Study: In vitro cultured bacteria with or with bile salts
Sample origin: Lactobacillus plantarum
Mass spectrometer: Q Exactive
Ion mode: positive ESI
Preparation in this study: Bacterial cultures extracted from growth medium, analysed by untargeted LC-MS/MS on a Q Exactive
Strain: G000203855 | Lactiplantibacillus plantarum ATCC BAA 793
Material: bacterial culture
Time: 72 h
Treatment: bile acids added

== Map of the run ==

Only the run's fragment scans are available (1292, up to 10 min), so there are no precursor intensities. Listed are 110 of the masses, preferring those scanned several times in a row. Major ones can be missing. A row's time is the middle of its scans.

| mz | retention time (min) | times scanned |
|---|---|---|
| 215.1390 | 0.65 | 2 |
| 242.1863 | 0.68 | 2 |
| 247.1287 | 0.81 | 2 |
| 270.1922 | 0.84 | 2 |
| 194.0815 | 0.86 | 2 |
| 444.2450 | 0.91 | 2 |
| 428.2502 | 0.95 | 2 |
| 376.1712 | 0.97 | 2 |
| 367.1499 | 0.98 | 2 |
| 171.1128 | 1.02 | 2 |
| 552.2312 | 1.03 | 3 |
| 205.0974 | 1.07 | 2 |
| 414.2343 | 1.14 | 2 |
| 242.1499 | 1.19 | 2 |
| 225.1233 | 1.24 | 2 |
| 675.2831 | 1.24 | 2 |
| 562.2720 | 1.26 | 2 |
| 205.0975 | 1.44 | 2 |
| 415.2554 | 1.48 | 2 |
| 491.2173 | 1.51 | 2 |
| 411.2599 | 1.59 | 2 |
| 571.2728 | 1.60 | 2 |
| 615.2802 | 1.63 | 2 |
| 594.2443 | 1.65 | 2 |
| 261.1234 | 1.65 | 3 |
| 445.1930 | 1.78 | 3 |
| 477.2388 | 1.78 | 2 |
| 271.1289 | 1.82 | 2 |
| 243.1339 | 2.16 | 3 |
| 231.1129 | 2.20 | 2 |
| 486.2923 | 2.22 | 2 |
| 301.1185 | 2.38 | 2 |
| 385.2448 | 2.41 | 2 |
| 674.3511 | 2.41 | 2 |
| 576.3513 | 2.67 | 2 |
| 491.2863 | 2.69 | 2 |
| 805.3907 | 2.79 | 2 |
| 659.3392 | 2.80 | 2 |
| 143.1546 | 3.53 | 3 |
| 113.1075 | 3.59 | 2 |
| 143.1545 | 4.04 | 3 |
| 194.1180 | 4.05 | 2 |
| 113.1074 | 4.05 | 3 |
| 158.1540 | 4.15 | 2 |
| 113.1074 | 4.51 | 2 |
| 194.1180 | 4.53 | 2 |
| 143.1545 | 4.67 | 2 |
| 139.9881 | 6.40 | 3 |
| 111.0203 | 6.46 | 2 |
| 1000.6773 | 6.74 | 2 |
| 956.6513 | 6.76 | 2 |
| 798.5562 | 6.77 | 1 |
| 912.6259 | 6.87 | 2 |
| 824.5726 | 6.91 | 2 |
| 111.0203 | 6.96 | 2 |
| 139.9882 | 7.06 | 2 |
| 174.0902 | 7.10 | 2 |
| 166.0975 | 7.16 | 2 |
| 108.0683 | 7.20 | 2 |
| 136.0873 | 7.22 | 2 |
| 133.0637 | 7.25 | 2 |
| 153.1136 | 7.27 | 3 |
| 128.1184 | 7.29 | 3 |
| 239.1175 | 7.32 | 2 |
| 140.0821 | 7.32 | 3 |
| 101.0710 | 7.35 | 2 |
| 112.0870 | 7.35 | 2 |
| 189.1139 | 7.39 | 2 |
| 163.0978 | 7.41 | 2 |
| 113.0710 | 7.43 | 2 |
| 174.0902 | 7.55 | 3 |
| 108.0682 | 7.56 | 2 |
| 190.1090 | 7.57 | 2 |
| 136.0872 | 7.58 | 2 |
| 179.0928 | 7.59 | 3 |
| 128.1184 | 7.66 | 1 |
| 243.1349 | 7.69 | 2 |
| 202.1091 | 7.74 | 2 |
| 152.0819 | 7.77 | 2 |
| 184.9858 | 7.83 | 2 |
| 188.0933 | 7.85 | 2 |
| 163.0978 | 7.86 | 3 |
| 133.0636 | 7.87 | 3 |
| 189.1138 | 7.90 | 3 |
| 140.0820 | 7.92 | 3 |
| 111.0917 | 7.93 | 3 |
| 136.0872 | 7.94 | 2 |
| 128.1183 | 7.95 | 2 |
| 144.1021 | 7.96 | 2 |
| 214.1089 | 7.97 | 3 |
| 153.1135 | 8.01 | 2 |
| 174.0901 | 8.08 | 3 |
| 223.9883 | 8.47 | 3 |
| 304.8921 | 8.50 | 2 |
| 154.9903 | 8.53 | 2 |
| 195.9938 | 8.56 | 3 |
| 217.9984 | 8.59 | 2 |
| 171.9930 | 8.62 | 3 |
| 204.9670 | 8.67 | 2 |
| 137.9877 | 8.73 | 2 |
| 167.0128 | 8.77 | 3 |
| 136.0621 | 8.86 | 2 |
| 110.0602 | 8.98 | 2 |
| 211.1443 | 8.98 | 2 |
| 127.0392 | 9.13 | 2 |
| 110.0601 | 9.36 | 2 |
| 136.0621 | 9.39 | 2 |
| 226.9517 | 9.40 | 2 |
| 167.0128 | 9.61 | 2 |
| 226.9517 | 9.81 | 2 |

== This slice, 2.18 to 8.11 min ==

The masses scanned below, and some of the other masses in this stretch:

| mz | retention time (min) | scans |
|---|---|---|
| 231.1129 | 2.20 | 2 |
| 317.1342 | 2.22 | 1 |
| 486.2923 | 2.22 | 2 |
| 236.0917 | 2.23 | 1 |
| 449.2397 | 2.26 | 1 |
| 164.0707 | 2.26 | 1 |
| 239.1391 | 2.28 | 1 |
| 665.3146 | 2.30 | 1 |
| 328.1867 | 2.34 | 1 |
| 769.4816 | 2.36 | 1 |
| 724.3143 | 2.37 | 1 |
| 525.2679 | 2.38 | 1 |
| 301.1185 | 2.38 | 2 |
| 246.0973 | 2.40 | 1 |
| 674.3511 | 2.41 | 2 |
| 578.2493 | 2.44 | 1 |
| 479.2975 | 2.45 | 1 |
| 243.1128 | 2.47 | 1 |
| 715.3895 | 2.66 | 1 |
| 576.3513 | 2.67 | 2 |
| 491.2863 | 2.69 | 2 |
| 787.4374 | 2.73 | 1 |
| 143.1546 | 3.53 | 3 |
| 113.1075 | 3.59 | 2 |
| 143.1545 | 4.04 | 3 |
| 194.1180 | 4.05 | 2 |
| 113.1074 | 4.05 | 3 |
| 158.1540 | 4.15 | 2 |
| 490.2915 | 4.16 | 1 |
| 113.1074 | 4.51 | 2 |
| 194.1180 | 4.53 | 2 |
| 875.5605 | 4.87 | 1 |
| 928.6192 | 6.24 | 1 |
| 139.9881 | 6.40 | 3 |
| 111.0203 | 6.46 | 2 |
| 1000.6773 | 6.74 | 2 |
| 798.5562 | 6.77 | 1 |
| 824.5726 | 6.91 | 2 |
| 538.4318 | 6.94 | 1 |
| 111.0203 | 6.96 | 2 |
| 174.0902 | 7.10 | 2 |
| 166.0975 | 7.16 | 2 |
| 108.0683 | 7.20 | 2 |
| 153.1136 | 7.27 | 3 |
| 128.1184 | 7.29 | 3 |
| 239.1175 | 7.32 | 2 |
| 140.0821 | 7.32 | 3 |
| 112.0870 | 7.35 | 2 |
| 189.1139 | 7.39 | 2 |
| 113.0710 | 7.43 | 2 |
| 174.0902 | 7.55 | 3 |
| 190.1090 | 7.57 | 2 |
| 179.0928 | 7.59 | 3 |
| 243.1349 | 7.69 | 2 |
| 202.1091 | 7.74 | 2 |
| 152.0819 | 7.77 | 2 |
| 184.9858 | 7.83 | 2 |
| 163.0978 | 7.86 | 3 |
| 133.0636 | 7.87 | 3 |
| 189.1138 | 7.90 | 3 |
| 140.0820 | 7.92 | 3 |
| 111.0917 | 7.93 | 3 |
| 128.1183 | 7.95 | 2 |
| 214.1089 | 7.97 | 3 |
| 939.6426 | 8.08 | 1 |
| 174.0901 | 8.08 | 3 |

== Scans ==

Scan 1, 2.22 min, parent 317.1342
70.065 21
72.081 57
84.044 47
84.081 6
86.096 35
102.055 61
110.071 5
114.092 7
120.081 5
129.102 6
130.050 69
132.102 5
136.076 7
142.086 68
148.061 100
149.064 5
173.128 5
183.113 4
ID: Likely formula C13H20N2O7 ([M+H]+, ion C13H21N2O7+).

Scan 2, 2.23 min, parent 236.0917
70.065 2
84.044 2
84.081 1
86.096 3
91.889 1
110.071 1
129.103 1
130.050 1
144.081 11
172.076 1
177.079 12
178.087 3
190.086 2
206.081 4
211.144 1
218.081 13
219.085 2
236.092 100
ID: Ion formula C12H14NO4+; adduct and structure open.

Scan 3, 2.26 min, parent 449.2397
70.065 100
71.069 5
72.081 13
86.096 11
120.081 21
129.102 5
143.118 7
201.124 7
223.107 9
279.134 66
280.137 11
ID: Likely formula C22H32N4O6 ([M+H]+, ion C22H33N4O6+). Likely class: Polypeptides.

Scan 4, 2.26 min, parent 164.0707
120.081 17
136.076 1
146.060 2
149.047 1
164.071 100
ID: Likely formula C9H9NO2 ([M+H]+, ion C9H10NO2+).

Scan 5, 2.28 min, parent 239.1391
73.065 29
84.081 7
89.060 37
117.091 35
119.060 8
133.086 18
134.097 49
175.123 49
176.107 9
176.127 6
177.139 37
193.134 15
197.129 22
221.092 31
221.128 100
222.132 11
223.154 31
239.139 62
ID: Ion formula C12H19N2O3+; adduct and structure open.

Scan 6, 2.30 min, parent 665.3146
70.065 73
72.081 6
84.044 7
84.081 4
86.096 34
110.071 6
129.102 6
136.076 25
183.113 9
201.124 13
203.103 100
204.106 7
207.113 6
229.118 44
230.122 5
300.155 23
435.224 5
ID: Likely formula C30H44N6O11 ([M+H]+, ion C30H45N6O11+).
Chance of each structure for C30H44N6O11 [M+H]+:
CC(C)CC(N)C(=O)NC(CC(=O)O)C(=O)NC(C)C(=O)NC(Cc1ccc(O)cc1)C(=O)N1CCCC1C(=O)NC(CO)C(=O)O (in silico), p=0.14
none of these, p=0.86

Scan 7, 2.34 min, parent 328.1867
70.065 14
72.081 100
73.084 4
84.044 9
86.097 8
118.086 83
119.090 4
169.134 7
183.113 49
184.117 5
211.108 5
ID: Likely formula C15H25N3O5 ([M+H]+, ion C15H26N3O5+).
Chance of each structure:
CC(C)C(NC(=O)C(NC(=O)C1CCC(=O)N1)C(C)C)C(=O)O as [M+H]+ (in silico), p=0.19
Glu-Val-Val, CC(C)C(NC(=O)C(NC(=O)C(N)CCC(=O)O)C(C)C)C(=O)O as [M+H-H2O]+, p=0.11
none of these, p=0.70

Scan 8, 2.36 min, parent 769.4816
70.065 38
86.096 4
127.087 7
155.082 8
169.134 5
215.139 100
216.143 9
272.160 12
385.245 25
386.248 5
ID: Ion formula C36H65N8O10+; adduct and structure open.
Chance of each structure for C18H32N4O5 [2M+H]+:
CC(C)CC(N)C(=O)NCC(=O)N1CCCC1C(=O)NC(C(=O)O)C(C)C (in silico), p=0.11
CCC(C)C(N)C(=O)NCC(=O)N1CCCC1C(=O)NC(C(=O)O)C(C)C (in silico), p=0.09
none of these, p=0.80

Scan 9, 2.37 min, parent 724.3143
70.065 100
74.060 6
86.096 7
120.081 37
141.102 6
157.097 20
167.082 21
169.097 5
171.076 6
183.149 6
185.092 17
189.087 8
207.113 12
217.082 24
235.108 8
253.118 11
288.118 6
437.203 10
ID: Likely formula C31H45N7O13 ([M+H]+, ion C31H46N7O13+).
Chance of each structure for C31H45N7O13 [M+H]+:
CC(NC(=O)C(CC(=O)O)NC(=O)C(N)C(C)O)C(=O)N1CCCC1C(=O)NC(CO)C(=O)NC(Cc1ccccc1)C(=O)NC(CO)C(=O)O (in silico), p=0.20
none of these, p=0.80

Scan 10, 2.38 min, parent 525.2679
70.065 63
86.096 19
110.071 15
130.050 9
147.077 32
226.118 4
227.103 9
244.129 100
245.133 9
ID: Ion formula C23H37N6O8+; adduct and structure open. Likely class: Polypeptides.

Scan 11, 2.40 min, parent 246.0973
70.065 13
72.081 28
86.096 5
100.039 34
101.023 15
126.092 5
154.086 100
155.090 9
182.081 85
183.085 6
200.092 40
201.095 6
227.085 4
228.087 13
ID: Likely formula C10H15NO6 ([M+H]+, ion C10H16NO6+).
Chance of each structure for C10H15NO6 [M+H]+:
CC(C)C(NC(=O)C(=O)CCC(=O)O)C(=O)O (in silico), p=0.13
2-formamido-3-oxo-2-propan-2-ylhexanedioic acid, CC(C)C(NC=O)(C(=O)O)C(=O)CCC(=O)O, p=0.05
none of these, p=0.82

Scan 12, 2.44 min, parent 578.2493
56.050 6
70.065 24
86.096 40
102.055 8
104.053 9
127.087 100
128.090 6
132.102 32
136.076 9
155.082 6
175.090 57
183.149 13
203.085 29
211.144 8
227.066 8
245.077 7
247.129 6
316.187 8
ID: Likely formula C23H39N5O10S ([M+H]+, ion C23H40N5O10S+).
Chance of each structure for C23H39N5O10S [M+H]+:
CCC(C)C(NC(=O)C(CC(=O)O)NC(=O)C(CCC(=O)O)NC(=O)C(CCSC)NC(=O)C(C)N)C(=O)O (in silico), p=0.10
none of these, p=0.90

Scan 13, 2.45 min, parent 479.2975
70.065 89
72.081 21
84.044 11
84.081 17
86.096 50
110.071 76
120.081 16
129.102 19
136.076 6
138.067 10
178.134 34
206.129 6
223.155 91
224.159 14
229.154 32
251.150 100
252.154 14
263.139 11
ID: Ion formula C23H39N6O5+; adduct and structure open. Likely class: Polypeptides.

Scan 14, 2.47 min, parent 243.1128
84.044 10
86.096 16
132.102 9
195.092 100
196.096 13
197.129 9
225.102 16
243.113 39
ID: Likely formula C14H14N2O2 ([M+H]+, ion C14H15N2O2+).
Chance of each structure for C14H14N2O2 [M+H]+:
Fusarindole C, OCCC(O)c1nccc2c1[nH]c1ccccc12, p=0.48
[3-(hydroxymethyl)-9-methylpyrido[3,4-b]indol-4-yl]methanol, Cn1c2ccccc2c2c(CO)c(CO)ncc21, p=0.03
none of these, p=0.49

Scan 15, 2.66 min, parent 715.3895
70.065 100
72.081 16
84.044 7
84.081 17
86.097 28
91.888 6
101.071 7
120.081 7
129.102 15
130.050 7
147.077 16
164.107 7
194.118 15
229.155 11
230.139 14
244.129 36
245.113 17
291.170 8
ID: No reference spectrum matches. No formula scored well. Fragments with one fitting formula: 147.077 C5H11N2O3+, 86.097 C5H12N+, 84.081 C5H10N+, 72.081 C4H10N+, 70.065 C4H8N+. Often a marker: 86.097 (leucine or isoleucine immonium), 84.081 (lysine or pipecolate immonium), 70.065 (proline immonium); isomers are possible.

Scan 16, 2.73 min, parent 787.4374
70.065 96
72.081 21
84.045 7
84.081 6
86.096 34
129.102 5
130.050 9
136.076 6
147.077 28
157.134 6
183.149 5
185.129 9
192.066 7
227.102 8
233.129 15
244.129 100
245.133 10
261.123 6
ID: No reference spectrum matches. No formula scored well. Fragments with one fitting formula: 147.077 C5H11N2O3+, 130.050 C5H8NO3+, 86.096 C5H12N+, 72.081 C4H10N+, 70.065 C4H8N+. Often a marker: 86.096 (leucine or isoleucine immonium), 70.065 (proline immonium); isomers are possible.

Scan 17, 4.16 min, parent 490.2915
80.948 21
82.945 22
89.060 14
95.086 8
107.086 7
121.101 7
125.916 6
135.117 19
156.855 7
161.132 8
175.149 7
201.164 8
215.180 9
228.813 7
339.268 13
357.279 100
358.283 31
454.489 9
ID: Ion formula C24H45NO7P+; adduct and structure open. A better scan would help confirm this.

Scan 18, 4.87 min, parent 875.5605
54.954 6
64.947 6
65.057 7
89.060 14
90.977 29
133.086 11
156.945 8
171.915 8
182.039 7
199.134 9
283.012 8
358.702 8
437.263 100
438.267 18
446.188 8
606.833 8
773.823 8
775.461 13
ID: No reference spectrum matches. No formula scored well. Fragments with one fitting formula: 133.086 C6H13O3+, 89.060 C4H9O2+.

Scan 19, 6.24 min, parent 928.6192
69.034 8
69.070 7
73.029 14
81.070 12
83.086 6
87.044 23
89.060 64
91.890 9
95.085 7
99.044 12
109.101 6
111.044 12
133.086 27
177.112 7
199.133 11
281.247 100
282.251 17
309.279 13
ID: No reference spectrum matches. No formula scored well. Fragments with one fitting formula: 133.086 C6H13O3+, 111.044 C6H7O2+, 89.060 C4H9O2+, 87.044 C4H7O2+, 73.029 C3H5O2+. Often a marker: 133.086 (polyethylene glycol unit), 89.060 (polyethylene glycol unit); isomers are possible.

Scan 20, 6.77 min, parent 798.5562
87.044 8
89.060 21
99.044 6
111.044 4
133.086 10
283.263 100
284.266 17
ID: Likely formula C40H76O14 ([M+NH4]+, ion C40H80NO14+).
Chance of each structure for C40H76O14 [M+NH4]+:
CCCCCCCCCCCCCCCC(=O)OCCOCCOCCOCCOCCOCCOCCOCCOCCOC(=O)CCCCC(=O)O, p=0.17
none of these, p=0.83

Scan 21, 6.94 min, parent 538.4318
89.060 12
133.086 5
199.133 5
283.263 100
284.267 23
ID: Tentatively CCCCCCCCCCCCCCCC(=O)OCCOCCOCCOCCOCCOCCO or a related isomer (C28H56O8, [M+NH4]+).

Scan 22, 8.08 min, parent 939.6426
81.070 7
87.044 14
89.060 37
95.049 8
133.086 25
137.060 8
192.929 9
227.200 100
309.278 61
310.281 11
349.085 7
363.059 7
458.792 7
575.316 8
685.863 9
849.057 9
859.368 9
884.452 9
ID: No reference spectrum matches. No formula scored well. Fragments with one fitting formula: 137.060 C8H9O2+, 133.086 C6H13O3+, 95.049 C6H7O+, 89.060 C4H9O2+, 87.044 C4H7O2+. Often a marker: 133.086 (polyethylene glycol unit), 89.060 (polyethylene glycol unit); isomers are possible.

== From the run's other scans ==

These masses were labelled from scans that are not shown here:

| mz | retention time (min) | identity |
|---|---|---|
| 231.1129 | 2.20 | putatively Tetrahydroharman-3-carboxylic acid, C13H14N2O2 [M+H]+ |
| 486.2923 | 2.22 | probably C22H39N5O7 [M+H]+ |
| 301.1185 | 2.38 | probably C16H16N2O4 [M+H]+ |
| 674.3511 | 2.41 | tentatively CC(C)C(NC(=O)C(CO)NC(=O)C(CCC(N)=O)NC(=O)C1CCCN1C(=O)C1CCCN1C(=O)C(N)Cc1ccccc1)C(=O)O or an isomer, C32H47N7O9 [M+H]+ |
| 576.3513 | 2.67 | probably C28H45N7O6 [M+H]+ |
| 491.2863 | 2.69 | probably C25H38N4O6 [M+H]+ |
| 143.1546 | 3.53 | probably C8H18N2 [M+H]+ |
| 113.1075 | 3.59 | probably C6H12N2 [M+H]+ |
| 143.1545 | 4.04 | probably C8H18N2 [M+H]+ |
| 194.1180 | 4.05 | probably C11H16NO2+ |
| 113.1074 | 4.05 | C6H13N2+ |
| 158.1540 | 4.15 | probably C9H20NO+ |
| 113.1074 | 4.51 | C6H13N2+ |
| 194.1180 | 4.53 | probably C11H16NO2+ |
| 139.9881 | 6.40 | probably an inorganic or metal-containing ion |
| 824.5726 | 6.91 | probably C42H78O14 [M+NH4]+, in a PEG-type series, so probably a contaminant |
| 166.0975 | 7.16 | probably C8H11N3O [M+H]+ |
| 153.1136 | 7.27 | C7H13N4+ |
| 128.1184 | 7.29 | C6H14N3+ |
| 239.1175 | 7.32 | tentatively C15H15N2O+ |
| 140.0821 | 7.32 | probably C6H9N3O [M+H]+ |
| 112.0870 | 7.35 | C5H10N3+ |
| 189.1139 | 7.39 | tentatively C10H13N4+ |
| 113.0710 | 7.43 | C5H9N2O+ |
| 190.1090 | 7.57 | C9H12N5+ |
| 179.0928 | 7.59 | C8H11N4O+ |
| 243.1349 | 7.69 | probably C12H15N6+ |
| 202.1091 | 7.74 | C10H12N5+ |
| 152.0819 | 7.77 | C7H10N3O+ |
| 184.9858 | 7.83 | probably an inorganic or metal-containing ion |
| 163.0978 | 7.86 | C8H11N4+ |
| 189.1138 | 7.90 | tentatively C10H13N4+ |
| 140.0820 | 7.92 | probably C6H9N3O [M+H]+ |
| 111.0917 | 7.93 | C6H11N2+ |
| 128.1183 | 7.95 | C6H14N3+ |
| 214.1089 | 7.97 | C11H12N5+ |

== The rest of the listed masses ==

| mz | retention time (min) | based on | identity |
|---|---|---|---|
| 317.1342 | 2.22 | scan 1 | probably C13H20N2O7 [M+H]+ |
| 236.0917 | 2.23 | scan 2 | C12H14NO4+ |
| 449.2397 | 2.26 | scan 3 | probably C22H32N4O6 [M+H]+ |
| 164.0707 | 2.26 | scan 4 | probably C9H9NO2 [M+H]+ |
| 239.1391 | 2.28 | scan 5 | C12H19N2O3+ |
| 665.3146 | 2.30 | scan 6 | probably C30H44N6O11 [M+H]+ |
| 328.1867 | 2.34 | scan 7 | probably C15H25N3O5 [M+H]+ |
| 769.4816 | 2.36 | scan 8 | C36H65N8O10+ |
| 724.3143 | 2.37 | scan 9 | probably C31H45N7O13 [M+H]+ |
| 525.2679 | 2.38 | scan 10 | C23H37N6O8+ |
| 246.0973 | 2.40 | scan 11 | probably C10H15NO6 [M+H]+ |
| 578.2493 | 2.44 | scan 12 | probably C23H39N5O10S [M+H]+ |
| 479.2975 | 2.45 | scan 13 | C23H39N6O5+ |
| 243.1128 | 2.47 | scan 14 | probably C14H14N2O2 [M+H]+ |
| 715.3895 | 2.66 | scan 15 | unassigned |
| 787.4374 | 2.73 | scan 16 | unassigned |
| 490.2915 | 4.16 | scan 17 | probably C24H45NO7P+ |
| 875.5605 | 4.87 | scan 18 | unassigned |
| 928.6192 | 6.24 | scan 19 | unassigned |
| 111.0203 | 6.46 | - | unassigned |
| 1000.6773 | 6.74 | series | likely an ethoxylated polymer, one of a series with steps of C2H4O |
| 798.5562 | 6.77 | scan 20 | probably C40H76O14 [M+NH4]+ |
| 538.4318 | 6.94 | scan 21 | tentatively CCCCCCCCCCCCCCCC(=O)OCCOCCOCCOCCOCCOCCO or an isomer, C28H56O8 [M+NH4]+, usually a lab contaminant |
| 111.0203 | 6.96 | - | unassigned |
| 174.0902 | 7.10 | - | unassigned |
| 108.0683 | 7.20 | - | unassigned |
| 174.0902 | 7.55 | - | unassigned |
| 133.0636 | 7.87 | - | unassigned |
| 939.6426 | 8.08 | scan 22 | unassigned |
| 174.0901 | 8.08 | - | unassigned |